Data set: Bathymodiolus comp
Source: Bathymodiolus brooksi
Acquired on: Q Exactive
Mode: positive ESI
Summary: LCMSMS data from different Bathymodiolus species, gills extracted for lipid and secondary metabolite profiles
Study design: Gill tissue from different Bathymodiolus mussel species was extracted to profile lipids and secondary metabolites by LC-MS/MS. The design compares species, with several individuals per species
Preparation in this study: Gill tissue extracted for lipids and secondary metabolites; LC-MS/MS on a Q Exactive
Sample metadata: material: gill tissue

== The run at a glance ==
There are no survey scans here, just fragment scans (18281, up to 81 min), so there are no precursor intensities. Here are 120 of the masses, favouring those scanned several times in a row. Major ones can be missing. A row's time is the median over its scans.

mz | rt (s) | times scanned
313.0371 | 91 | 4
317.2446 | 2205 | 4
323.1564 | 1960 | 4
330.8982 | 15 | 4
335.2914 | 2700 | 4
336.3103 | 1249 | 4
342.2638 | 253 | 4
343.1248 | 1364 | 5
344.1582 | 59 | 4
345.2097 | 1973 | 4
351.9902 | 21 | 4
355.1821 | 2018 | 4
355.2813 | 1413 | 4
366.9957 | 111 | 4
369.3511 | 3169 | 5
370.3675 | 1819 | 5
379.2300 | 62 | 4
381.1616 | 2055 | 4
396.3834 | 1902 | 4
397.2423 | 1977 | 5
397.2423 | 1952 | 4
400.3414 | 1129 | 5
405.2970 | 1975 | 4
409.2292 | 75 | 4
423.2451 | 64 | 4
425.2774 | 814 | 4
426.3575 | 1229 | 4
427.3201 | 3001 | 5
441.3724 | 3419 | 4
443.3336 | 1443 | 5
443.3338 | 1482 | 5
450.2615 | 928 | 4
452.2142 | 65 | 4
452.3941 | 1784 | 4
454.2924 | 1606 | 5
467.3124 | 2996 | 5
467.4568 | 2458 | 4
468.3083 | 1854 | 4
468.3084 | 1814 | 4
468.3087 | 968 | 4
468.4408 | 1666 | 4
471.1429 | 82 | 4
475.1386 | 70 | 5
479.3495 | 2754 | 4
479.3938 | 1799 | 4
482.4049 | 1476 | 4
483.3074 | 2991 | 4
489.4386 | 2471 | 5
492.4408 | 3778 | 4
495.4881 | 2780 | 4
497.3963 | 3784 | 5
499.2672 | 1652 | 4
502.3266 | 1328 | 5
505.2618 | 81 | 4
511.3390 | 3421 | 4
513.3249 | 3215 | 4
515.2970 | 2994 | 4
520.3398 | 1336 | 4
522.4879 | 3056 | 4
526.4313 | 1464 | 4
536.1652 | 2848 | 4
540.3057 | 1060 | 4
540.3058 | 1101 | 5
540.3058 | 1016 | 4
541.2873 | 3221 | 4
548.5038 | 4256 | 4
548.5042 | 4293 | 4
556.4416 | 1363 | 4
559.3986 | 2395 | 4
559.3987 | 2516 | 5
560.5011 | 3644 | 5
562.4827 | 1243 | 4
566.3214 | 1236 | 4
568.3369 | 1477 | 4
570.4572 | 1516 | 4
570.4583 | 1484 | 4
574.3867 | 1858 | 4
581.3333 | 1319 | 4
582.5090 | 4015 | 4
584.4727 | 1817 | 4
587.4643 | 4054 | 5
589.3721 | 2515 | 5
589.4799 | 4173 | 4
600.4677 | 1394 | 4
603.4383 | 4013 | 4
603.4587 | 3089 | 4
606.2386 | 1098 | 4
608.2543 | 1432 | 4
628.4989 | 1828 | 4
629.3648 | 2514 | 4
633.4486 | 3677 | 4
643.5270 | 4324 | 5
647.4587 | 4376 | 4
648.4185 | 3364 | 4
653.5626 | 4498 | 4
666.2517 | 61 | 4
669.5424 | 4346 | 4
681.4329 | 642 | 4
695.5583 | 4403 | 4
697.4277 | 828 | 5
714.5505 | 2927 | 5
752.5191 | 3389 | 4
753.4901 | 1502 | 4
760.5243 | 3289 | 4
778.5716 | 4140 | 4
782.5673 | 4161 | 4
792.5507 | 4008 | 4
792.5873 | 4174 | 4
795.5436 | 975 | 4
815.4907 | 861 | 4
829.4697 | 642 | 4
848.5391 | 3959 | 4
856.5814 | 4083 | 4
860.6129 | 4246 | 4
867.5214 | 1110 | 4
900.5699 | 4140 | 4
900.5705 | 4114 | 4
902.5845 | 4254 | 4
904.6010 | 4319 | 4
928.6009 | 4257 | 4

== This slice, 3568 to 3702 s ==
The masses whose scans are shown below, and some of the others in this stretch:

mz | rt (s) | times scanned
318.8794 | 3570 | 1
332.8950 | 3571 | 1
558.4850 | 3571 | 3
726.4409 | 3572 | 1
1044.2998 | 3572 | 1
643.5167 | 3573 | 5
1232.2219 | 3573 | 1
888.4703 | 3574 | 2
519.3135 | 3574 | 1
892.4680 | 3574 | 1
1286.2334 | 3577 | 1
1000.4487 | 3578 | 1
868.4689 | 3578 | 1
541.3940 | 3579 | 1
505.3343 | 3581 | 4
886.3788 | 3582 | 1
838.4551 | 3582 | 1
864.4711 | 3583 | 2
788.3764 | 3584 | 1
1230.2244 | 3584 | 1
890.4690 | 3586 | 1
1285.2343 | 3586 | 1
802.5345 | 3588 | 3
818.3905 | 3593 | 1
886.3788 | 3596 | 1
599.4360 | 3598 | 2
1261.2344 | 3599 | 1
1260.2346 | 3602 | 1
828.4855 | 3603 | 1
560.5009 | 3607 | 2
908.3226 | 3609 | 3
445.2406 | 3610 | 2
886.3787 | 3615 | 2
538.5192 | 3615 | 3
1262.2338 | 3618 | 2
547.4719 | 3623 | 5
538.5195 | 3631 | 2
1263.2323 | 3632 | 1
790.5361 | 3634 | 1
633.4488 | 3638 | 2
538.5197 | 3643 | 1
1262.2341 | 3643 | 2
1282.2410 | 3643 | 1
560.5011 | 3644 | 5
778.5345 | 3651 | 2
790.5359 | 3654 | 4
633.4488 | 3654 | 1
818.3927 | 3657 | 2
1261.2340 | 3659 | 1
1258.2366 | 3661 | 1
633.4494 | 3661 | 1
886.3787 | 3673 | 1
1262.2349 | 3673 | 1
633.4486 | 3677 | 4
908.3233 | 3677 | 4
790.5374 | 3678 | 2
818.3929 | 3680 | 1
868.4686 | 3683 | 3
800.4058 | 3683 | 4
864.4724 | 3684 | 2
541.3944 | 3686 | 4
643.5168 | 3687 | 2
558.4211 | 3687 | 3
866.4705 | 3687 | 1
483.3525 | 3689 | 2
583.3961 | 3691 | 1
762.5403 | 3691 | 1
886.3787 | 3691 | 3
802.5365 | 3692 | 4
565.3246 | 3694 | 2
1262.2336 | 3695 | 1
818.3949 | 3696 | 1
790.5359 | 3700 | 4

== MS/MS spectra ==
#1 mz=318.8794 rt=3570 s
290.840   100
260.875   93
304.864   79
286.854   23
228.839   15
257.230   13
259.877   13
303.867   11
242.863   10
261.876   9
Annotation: Likely inorganic or metal-containing ion.

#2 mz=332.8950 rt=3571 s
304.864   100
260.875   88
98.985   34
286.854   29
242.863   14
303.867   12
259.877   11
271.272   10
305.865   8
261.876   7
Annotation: Likely inorganic or metal-containing ion.

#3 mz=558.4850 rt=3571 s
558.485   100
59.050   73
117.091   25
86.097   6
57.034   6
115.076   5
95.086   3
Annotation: Likely the lipid Cer 34:2;O2 (C34H65NO3, [M+Na]+). This ion alone may not settle the call.
Peak assignments:
m/z 558.485 C34H65NNaO3+ precursor
m/z 117.091 C6H13O2+
m/z 115.076 C6H11O2+
m/z 95.086 C7H11+
m/z 86.097 C5H12N+
m/z 59.050 C3H7O+
m/z 57.034 C3H5O+

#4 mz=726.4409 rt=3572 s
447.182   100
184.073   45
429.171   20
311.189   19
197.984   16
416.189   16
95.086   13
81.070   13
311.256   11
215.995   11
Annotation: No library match. No confident formula. Low-mass fragments fit 95.086 C7H11+, 81.070 C6H9+.

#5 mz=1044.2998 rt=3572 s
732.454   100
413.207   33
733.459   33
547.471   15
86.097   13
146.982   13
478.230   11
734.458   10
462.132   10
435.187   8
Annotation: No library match. No confident formula. Low-mass fragments fit 86.097 C5H12N+.

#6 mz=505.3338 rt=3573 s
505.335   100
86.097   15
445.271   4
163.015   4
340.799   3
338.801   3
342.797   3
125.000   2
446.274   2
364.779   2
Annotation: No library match. No confident formula. Low-mass fragments fit 86.097 C5H12N+.

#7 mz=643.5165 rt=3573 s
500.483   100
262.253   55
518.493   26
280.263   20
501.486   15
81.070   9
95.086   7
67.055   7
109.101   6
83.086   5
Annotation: Tentatively CCCCCCCCCC=CCCC=CC(O)C(COP(=O)(O)CCN)NC(=O)CCCCCCCCCCCCCCC or a related isomer (C36H71N2O5P, [M+H]+). Likely class: Sphingolipids.
Peak assignments:
m/z 518.493 C34H64NO2+
m/z 500.483 C34H62NO+
m/z 262.253 C18H32N+
m/z 109.101 C8H13+
m/z 95.086 C7H11+
m/z 83.086 C6H11+
m/z 81.070 C6H9+
m/z 67.055 C5H7+
Structure candidates for C36H71N2O5P [M+H]+, most likely first:
0.28 CCCCCCCCCC=CCCC=CC(O)C(COP(=O)(O)CCN)NC(=O)CCCCCCCCCCCCCCC
0.72 something else

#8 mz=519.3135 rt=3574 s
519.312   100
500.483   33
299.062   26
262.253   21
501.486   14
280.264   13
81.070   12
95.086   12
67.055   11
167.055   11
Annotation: Likely siloxane background ion. A better scan would help confirm this.

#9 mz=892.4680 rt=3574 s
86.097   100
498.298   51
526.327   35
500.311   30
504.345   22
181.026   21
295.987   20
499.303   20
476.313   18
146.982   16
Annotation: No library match. No confident formula. Low-mass fragments fit 86.097 C5H12N+.

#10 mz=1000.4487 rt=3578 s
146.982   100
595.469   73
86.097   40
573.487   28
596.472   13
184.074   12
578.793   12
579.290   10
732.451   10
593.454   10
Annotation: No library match. No confident formula. Low-mass fragments fit 86.097 C5H12N+.

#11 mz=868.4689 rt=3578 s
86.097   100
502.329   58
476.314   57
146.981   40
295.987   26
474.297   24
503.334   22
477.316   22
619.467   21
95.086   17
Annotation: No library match. No confident formula. Low-mass fragments fit 95.086 C7H11+, 86.097 C5H12N+.

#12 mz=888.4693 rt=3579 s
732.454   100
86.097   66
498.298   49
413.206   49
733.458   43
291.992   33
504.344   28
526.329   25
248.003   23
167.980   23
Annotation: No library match. No confident formula. Low-mass fragments fit 86.097 C5H12N+.

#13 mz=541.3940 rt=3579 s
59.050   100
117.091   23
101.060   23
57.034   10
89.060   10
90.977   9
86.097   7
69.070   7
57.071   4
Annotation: Likely PPG (9), CC(O)COC(C)COC(C)COC(C)COC(C)COC(C)COC(C)COC(C)COC(C)CO (C27H56O10, [M+H]+). Likely class: Organooxygen compounds.
Peak assignments:
m/z 117.091 C6H13O2+
m/z 101.060 C5H9O2+
m/z 89.060 C4H9O2+ from *COC(C)CO
m/z 69.070 C5H9+
m/z 59.050 C3H7O+
m/z 57.071 C4H9+
m/z 57.034 C3H5O+
Structure candidates for C27H56O10 [M+H]+, most likely first:
0.71 PPG (9), CC(O)COC(C)COC(C)COC(C)COC(C)COC(C)COC(C)COC(C)COC(C)CO
0.29 something else

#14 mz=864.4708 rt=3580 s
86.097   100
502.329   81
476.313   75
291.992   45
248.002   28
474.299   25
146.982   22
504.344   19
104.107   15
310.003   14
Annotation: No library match. No confident formula. Low-mass fragments fit 104.107 C5H14NO+, 86.097 C5H12N+.

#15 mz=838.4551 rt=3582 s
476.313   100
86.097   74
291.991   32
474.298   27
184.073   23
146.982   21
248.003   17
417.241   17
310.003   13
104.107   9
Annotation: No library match. No confident formula. Low-mass fragments fit 104.107 C5H14NO+, 86.097 C5H12N+.

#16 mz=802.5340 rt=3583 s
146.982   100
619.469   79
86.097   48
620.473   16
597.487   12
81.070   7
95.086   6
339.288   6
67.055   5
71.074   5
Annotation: Ion formula probably C44H78NNaO8P+. Likely class: Glycerophospholipids.
Peak assignments:
m/z 619.469 C32H69NaO7P+
m/z 339.288 C19H40NaO3+
m/z 146.982 C2H5NaO4P+
m/z 95.086 C7H11+
m/z 86.097 C5H12N+
m/z 81.070 C6H9+
m/z 67.055 C5H7+

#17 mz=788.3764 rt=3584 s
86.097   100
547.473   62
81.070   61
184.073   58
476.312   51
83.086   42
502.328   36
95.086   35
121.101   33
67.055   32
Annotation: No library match. No confident formula. Low-mass fragments fit 121.101 C9H13+, 95.086 C7H11+, 86.097 C5H12N+, 83.086 C6H11+, 81.070 C6H9+, 67.055 C5H7+.

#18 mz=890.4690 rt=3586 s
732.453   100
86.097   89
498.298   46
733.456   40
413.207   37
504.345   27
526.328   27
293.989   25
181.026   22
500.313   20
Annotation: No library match. No confident formula. Low-mass fragments fit 86.097 C5H12N+.

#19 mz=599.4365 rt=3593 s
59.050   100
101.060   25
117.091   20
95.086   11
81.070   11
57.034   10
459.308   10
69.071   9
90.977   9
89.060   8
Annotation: [M+H]+ of C30H62O11; probably PPG (10), CC(O)COC(C)COC(C)COC(C)COC(C)COC(C)COC(C)COC(C)COC(C)COC(C)CO or a near isomer. Likely class: Organooxygen compounds.
Peak assignments:
m/z 117.091 C6H13O2+
m/z 101.060 C5H9O2+
m/z 95.086 C7H11+
m/z 89.060 C4H9O2+
m/z 81.070 C6H9+
m/z 69.071 C5H9+
m/z 59.050 C3H7O+
m/z 57.034 C3H5O+
Structure candidates for C30H62O11 [M+H]+, most likely first:
0.49 PPG (10), CC(O)COC(C)COC(C)COC(C)COC(C)COC(C)COC(C)COC(C)COC(C)COC(C)CO
0.11 CC(O)COC(C)COC(C)COC(C)COC(C)COCC(C)OCC(C)OCC(C)OCC(C)OCC(C)O
0.40 something else

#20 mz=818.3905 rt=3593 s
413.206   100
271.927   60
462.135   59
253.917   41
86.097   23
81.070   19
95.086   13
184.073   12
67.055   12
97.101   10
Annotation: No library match. No confident formula. Low-mass fragments fit 97.101 C7H13+, 95.086 C7H11+, 86.097 C5H12N+, 81.070 C6H9+, 67.055 C5H7+.

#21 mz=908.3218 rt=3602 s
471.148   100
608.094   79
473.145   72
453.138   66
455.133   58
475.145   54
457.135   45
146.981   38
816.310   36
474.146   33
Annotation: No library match. No confident formula.

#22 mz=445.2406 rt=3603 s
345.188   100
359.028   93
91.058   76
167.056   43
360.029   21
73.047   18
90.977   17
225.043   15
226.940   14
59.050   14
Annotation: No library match. No confident formula.

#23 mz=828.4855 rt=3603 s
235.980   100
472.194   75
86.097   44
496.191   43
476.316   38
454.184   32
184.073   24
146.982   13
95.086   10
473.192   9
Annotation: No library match. No confident formula. Low-mass fragments fit 95.086 C7H11+, 86.097 C5H12N+.

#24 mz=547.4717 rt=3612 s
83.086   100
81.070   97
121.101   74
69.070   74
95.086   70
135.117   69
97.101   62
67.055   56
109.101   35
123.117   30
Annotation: Ion C35H63O4+, likely [M+H-H2O]+ of C35H64O5; structure open. Likely class: Glycerolipids.
Peak assignments:
m/z 135.117 C10H15+
m/z 123.117 C9H15+
m/z 121.101 C9H13+
m/z 109.101 C8H13+
m/z 97.101 C7H13+
m/z 95.086 C7H11+
m/z 83.086 C6H11+
m/z 81.070 C6H9+
m/z 69.070 C5H9+
m/z 67.055 C5H7+

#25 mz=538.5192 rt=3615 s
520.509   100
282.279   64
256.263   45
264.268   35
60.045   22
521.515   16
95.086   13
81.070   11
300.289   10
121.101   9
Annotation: Level 3: Cer 18:1;O2/16:0 | C34H67NO3 | [M+H]+.
Peak assignments:
m/z 520.509 C34H66NO2+ (H2O lost)
m/z 264.268 C18H34N+
m/z 121.101 C9H13+
m/z 95.086 C7H11+
m/z 81.070 C6H9+
m/z 60.045 C2H6NO+

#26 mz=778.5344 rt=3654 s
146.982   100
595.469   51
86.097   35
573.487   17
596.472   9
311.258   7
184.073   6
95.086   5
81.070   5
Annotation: Ion C42H78NNaO8P+, likely [M+Na]+ of C42H78NO8P; structure open. Likely class: Glycerophospholipids.
Peak assignments:
m/z 573.487 C35H66NaO4+
m/z 146.982 C2H5NaO4P+
m/z 95.086 C7H11+
m/z 86.097 C5H12N+
m/z 81.070 C6H9+

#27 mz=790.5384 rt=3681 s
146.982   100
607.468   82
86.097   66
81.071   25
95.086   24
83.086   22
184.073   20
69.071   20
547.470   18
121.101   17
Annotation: Ion C43H78NNaO8P+, likely [M+Na]+ of C43H78NO8P; structure open. Likely class: Glycerophospholipids.
Peak assignments:
m/z 547.470 C33H64NaO4+
m/z 146.982 C2H5NaO4P+
m/z 121.101 C9H13+
m/z 95.086 C7H11+
m/z 86.097 C5H12N+
m/z 83.086 C6H11+
m/z 81.071 C6H9+
m/z 69.071 C5H9+

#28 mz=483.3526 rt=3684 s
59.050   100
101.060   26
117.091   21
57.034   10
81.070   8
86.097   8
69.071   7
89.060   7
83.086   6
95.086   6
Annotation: [M+H]+ of C24H50O9; probably PPG (8), CC(O)COC(C)COC(C)COC(C)COC(C)COC(C)COC(C)COC(C)CO or a near isomer. Likely class: Organooxygen compounds.
Peak assignments:
m/z 117.091 C6H13O2+
m/z 101.060 C5H9O2+
m/z 95.086 C7H11+
m/z 89.060 C4H9O2+
m/z 83.086 C6H11+
m/z 81.070 C6H9+
m/z 69.071 C5H9+
m/z 59.050 C3H7O+
m/z 57.034 C3H5O+
Structure candidates for C24H50O9 [M+H]+, most likely first:
0.21 PPG (8), CC(O)COC(C)COC(C)COC(C)COC(C)COC(C)COC(C)COC(C)CO
0.13 CC(O)COC(C)COC(C)COC(C)COCC(C)OCC(C)OCC(C)OCC(C)O
0.66 something else

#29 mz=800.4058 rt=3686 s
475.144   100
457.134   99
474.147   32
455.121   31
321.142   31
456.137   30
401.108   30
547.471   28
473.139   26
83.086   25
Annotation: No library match. No confident formula. Low-mass fragments fit 83.086 C6H11+.

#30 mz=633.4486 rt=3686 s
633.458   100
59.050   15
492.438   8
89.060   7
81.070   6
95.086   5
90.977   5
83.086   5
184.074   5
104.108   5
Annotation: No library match. No confident formula. Low-mass fragments fit 104.108 C5H14NO+, 95.086 C7H11+, 89.060 C4H9O2+, 83.086 C6H11+, 81.070 C6H9+.

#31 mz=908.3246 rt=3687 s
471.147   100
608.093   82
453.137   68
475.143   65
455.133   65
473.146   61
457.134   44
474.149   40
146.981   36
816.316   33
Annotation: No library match. No confident formula.

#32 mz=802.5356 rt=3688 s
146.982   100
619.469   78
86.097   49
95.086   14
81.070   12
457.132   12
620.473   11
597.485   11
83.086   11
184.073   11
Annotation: Ion formula probably C44H78NNaO8P+. Likely class: Glycerophospholipids.
Peak assignments:
m/z 619.469 C32H69NaO7P+
m/z 146.982 C2H5NaO4P+
m/z 95.086 C7H11+
m/z 86.097 C5H12N+
m/z 83.086 C6H11+
m/z 81.070 C6H9+

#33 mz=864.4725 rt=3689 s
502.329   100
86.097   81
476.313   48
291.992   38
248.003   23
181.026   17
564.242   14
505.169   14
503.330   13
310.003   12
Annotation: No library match. No confident formula. Low-mass fragments fit 86.097 C5H12N+.

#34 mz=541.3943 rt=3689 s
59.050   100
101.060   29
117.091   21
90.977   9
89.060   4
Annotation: Likely PPG (9), CC(O)COC(C)COC(C)COC(C)COC(C)COC(C)COC(C)COC(C)COC(C)CO (C27H56O10, [M+H]+). Likely class: Organooxygen compounds.
Peak assignments:
m/z 117.091 C6H13O2+
m/z 101.060 C5H9O2+
m/z 89.060 C4H9O2+ from *COC(C)CO
m/z 59.050 C3H7O+
Structure candidates for C27H56O10 [M+H]+, most likely first:
0.71 PPG (9), CC(O)COC(C)COC(C)COC(C)COC(C)COC(C)COC(C)COC(C)COC(C)CO
0.29 something else

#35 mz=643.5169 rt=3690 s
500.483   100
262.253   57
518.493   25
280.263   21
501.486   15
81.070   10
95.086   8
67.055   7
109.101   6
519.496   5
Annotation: Tentatively CCCCCCCCCC=CCCC=CC(O)C(COP(=O)(O)CCN)NC(=O)CCCCCCCCCCCCCCC or a related isomer (C36H71N2O5P, [M+H]+). Likely class: Sphingolipids.
Peak assignments:
m/z 518.493 C34H64NO2+
m/z 500.483 C34H62NO+
m/z 280.263 C18H34NO+
m/z 109.101 C8H13+
m/z 95.086 C7H11+
m/z 81.070 C6H9+
m/z 67.055 C5H7+
Structure candidates for C36H71N2O5P [M+H]+, most likely first:
0.28 CCCCCCCCCC=CCCC=CC(O)C(COP(=O)(O)CCN)NC(=O)CCCCCCCCCCCCCCC
0.72 something else

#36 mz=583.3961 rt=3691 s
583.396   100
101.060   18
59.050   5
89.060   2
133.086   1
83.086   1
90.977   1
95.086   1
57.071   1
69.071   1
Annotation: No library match. Formula candidates: C29H60O9P+ 0.57; C34H56NaO6+ 0.13. If right, neutral C29H59O9P, [M+H]+. Under C29H60O9P+: assigned ions: 133.086 C6H13O3+, 101.060 C5H9O2+, 95.086 C7H11+, 89.060 C4H9O2+, 83.086 C6H11+, 69.071 C5H9+, 59.050 C3H7O+, 57.071 C4H9+.

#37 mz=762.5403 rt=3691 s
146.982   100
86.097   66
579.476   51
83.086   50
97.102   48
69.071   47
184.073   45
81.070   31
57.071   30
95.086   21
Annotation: Ion C42H78NNaO7P+, likely [M+Na]+ of C42H78NO7P; structure open. Likely class: Glycerophospholipids.
Peak assignments:
m/z 146.982 C2H5NaO4P+
m/z 97.102 C7H13+
m/z 95.086 C7H11+
m/z 86.097 C5H12N+
m/z 83.086 C6H11+
m/z 81.070 C6H9+
m/z 69.071 C5H9+
m/z 57.071 C4H9+

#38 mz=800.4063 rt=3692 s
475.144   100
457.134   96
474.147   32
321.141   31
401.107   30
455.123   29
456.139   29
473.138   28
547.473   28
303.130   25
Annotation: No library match. No confident formula.

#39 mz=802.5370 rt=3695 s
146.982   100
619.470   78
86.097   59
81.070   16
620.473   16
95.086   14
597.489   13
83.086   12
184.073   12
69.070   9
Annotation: Ion formula probably C44H78NNaO8P+. Likely class: Glycerophospholipids.
Peak assignments:
m/z 597.489 C39H65O4+
m/z 146.982 C2H5NaO4P+
m/z 95.086 C7H11+
m/z 86.097 C5H12N+
m/z 83.086 C6H11+
m/z 81.070 C6H9+
m/z 69.070 C5H9+

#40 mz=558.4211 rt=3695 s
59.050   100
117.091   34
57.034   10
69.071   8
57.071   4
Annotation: [M+NH4]+ of C27H56O10; probably PPG (9), CC(O)COC(C)COC(C)COC(C)COC(C)COC(C)COC(C)COC(C)COC(C)CO or a near isomer. Likely class: Organooxygen compounds.
Peak assignments:
m/z 117.091 C6H13O2+
m/z 69.071 C5H9+
m/z 59.050 C3H7O+
m/z 57.071 C4H9+
m/z 57.034 C3H5O+
Structure candidates for C27H56O10 [M+NH4]+, most likely first:
0.47 PPG (9), CC(O)COC(C)COC(C)COC(C)COC(C)COC(C)COC(C)COC(C)COC(C)CO
0.53 something else

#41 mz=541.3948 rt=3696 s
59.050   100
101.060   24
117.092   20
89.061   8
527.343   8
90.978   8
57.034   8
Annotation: [M+H]+ of C27H56O10; best candidate, uncertain: PPG (9), CC(O)COC(C)COC(C)COC(C)COC(C)COC(C)COC(C)COC(C)COC(C)CO. Likely class: Organooxygen compounds. A better scan would help confirm this.
Peak assignments:
m/z 117.092 C6H13O2+
m/z 101.060 C5H9O2+
m/z 89.061 C4H9O2+
m/z 59.050 C3H7O+
m/z 57.034 C3H5O+
Structure candidates for C27H56O10 [M+H]+, most likely first:
0.68 PPG (9), CC(O)COC(C)COC(C)COC(C)COC(C)COC(C)COC(C)COC(C)COC(C)CO
0.32 something else

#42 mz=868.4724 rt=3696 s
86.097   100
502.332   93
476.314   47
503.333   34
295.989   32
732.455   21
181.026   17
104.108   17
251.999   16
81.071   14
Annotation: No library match. No confident formula. Low-mass fragments fit 104.108 C5H14NO+.

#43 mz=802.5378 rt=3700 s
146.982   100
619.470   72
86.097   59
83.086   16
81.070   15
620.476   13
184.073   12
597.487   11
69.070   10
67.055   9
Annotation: Ion formula probably C44H78NNaO8P+. Likely class: Glycerophospholipids.
Peak assignments:
m/z 146.982 C2H5NaO4P+
m/z 86.097 C5H12N+
m/z 83.086 C6H11+
m/z 81.070 C6H9+
m/z 69.070 C5H9+
m/z 67.055 C5H7+

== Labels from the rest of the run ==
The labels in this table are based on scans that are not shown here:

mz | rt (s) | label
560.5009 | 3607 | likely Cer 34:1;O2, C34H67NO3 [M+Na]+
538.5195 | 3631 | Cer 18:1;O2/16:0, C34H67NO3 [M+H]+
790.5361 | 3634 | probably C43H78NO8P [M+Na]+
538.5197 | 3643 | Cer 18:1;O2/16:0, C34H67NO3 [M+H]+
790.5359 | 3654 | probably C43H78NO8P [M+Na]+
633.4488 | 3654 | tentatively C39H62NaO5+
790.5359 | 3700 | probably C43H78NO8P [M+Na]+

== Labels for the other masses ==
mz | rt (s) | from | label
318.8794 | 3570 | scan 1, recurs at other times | probably an inorganic or metal-containing ion (perhaps background, or a peak's tail)
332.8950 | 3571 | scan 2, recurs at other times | probably an inorganic or metal-containing ion (perhaps background, or a peak's tail)
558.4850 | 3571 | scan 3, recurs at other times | likely Cer 34:2;O2, C34H65NO3 [M+Na]+ (perhaps background, or a peak's tail)
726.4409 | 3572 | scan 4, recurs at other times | not assigned (perhaps background, or a peak's tail)
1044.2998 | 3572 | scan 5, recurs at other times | not assigned (perhaps background, or a peak's tail)
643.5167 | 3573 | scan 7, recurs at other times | tentatively CCCCCCCCCC=CCCC=CC(O)C(COP(=O)(O)CCN)NC(=O)CCCCCCCCCCCCCCC or an isomer, C36H71N2O5P [M+H]+ (perhaps background, or a peak's tail)
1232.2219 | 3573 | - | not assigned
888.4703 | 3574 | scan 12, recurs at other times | not assigned (perhaps background, or a peak's tail)
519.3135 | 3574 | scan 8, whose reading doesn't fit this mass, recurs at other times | not assigned (perhaps background, or a peak's tail)
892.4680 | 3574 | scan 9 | not assigned
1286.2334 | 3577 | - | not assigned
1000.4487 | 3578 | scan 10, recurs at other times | not assigned (perhaps background, or a peak's tail)
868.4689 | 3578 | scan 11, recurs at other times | not assigned (perhaps background, or a peak's tail)
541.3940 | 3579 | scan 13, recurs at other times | likely PPG (9), C27H56O10 [M+H]+, usually a lab contaminant (perhaps background, or a peak's tail)
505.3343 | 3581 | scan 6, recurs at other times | not assigned (perhaps background, or a peak's tail)
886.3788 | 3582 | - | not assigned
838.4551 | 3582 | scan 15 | not assigned
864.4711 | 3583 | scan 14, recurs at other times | not assigned (perhaps background, or a peak's tail)
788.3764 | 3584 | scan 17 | not assigned
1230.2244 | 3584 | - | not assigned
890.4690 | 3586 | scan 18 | not assigned
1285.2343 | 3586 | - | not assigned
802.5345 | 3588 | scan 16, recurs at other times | tentatively C44H78NNaO8P+ (perhaps background, or a peak's tail)
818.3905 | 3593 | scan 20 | not assigned
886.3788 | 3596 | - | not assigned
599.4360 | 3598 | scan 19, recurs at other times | likely PPG (10) or an isomer, C30H62O11 [M+H]+, usually a lab contaminant (perhaps background, or a peak's tail)
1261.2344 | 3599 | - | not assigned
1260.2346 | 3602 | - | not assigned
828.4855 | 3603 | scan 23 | not assigned
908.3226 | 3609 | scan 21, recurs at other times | not assigned (perhaps background, or a peak's tail)
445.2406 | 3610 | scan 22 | not assigned
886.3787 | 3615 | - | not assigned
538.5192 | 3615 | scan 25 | Cer 18:1;O2/16:0, C34H67NO3 [M+H]+
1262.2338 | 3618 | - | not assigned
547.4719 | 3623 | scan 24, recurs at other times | probably C35H64O5 [M+H-H2O]+ (perhaps background, or a peak's tail)
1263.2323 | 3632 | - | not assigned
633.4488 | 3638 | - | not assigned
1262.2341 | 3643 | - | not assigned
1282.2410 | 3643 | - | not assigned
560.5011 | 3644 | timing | probably [M+Na]+ of the molecule that gives 538.5197 (Cer 18:1;O2/16:0)
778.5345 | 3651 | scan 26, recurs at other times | probably C42H78NO8P [M+Na]+ (perhaps background, or a peak's tail)
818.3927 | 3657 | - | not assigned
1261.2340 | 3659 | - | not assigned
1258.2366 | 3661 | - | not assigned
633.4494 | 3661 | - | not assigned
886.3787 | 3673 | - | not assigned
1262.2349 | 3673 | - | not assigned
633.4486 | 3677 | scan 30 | not assigned
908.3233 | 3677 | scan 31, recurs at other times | not assigned (perhaps background, or a peak's tail)
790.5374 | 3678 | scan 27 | probably C43H78NO8P [M+Na]+
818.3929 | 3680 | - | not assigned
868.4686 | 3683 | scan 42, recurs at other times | not assigned (perhaps background, or a peak's tail)
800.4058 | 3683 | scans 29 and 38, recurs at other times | not assigned (perhaps background, or a peak's tail)
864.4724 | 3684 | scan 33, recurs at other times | not assigned (perhaps background, or a peak's tail)
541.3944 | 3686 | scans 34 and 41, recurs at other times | likely PPG (9), C27H56O10 [M+H]+, usually a lab contaminant (perhaps background, or a peak's tail)
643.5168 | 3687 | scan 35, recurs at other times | tentatively CCCCCCCCCC=CCCC=CC(O)C(COP(=O)(O)CCN)NC(=O)CCCCCCCCCCCCCCC or an isomer, C36H71N2O5P [M+H]+ (perhaps background, or a peak's tail)
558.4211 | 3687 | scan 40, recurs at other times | likely PPG (9) or an isomer, C27H56O10 [M+NH4]+, usually a lab contaminant (perhaps background, or a peak's tail)
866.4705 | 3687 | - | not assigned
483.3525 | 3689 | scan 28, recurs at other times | likely PPG (8) or an isomer, C24H50O9 [M+H]+, usually a lab contaminant (perhaps background, or a peak's tail)
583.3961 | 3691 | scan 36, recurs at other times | not assigned (perhaps background, or a peak's tail)
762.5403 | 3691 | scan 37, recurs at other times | probably C42H78NO7P [M+Na]+ (perhaps background, or a peak's tail)
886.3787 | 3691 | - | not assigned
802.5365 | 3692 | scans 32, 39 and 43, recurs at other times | tentatively C44H78NNaO8P+ (perhaps background, or a peak's tail)
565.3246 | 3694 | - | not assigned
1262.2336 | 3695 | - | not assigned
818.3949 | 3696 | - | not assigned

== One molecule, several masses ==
- At 3643 s, 2 masses probably come from one molecule, Cer 18:1;O2/16:0 (C34H67NO3): 538.5197 [M+H]+ and 560.5011 [M+Na]+.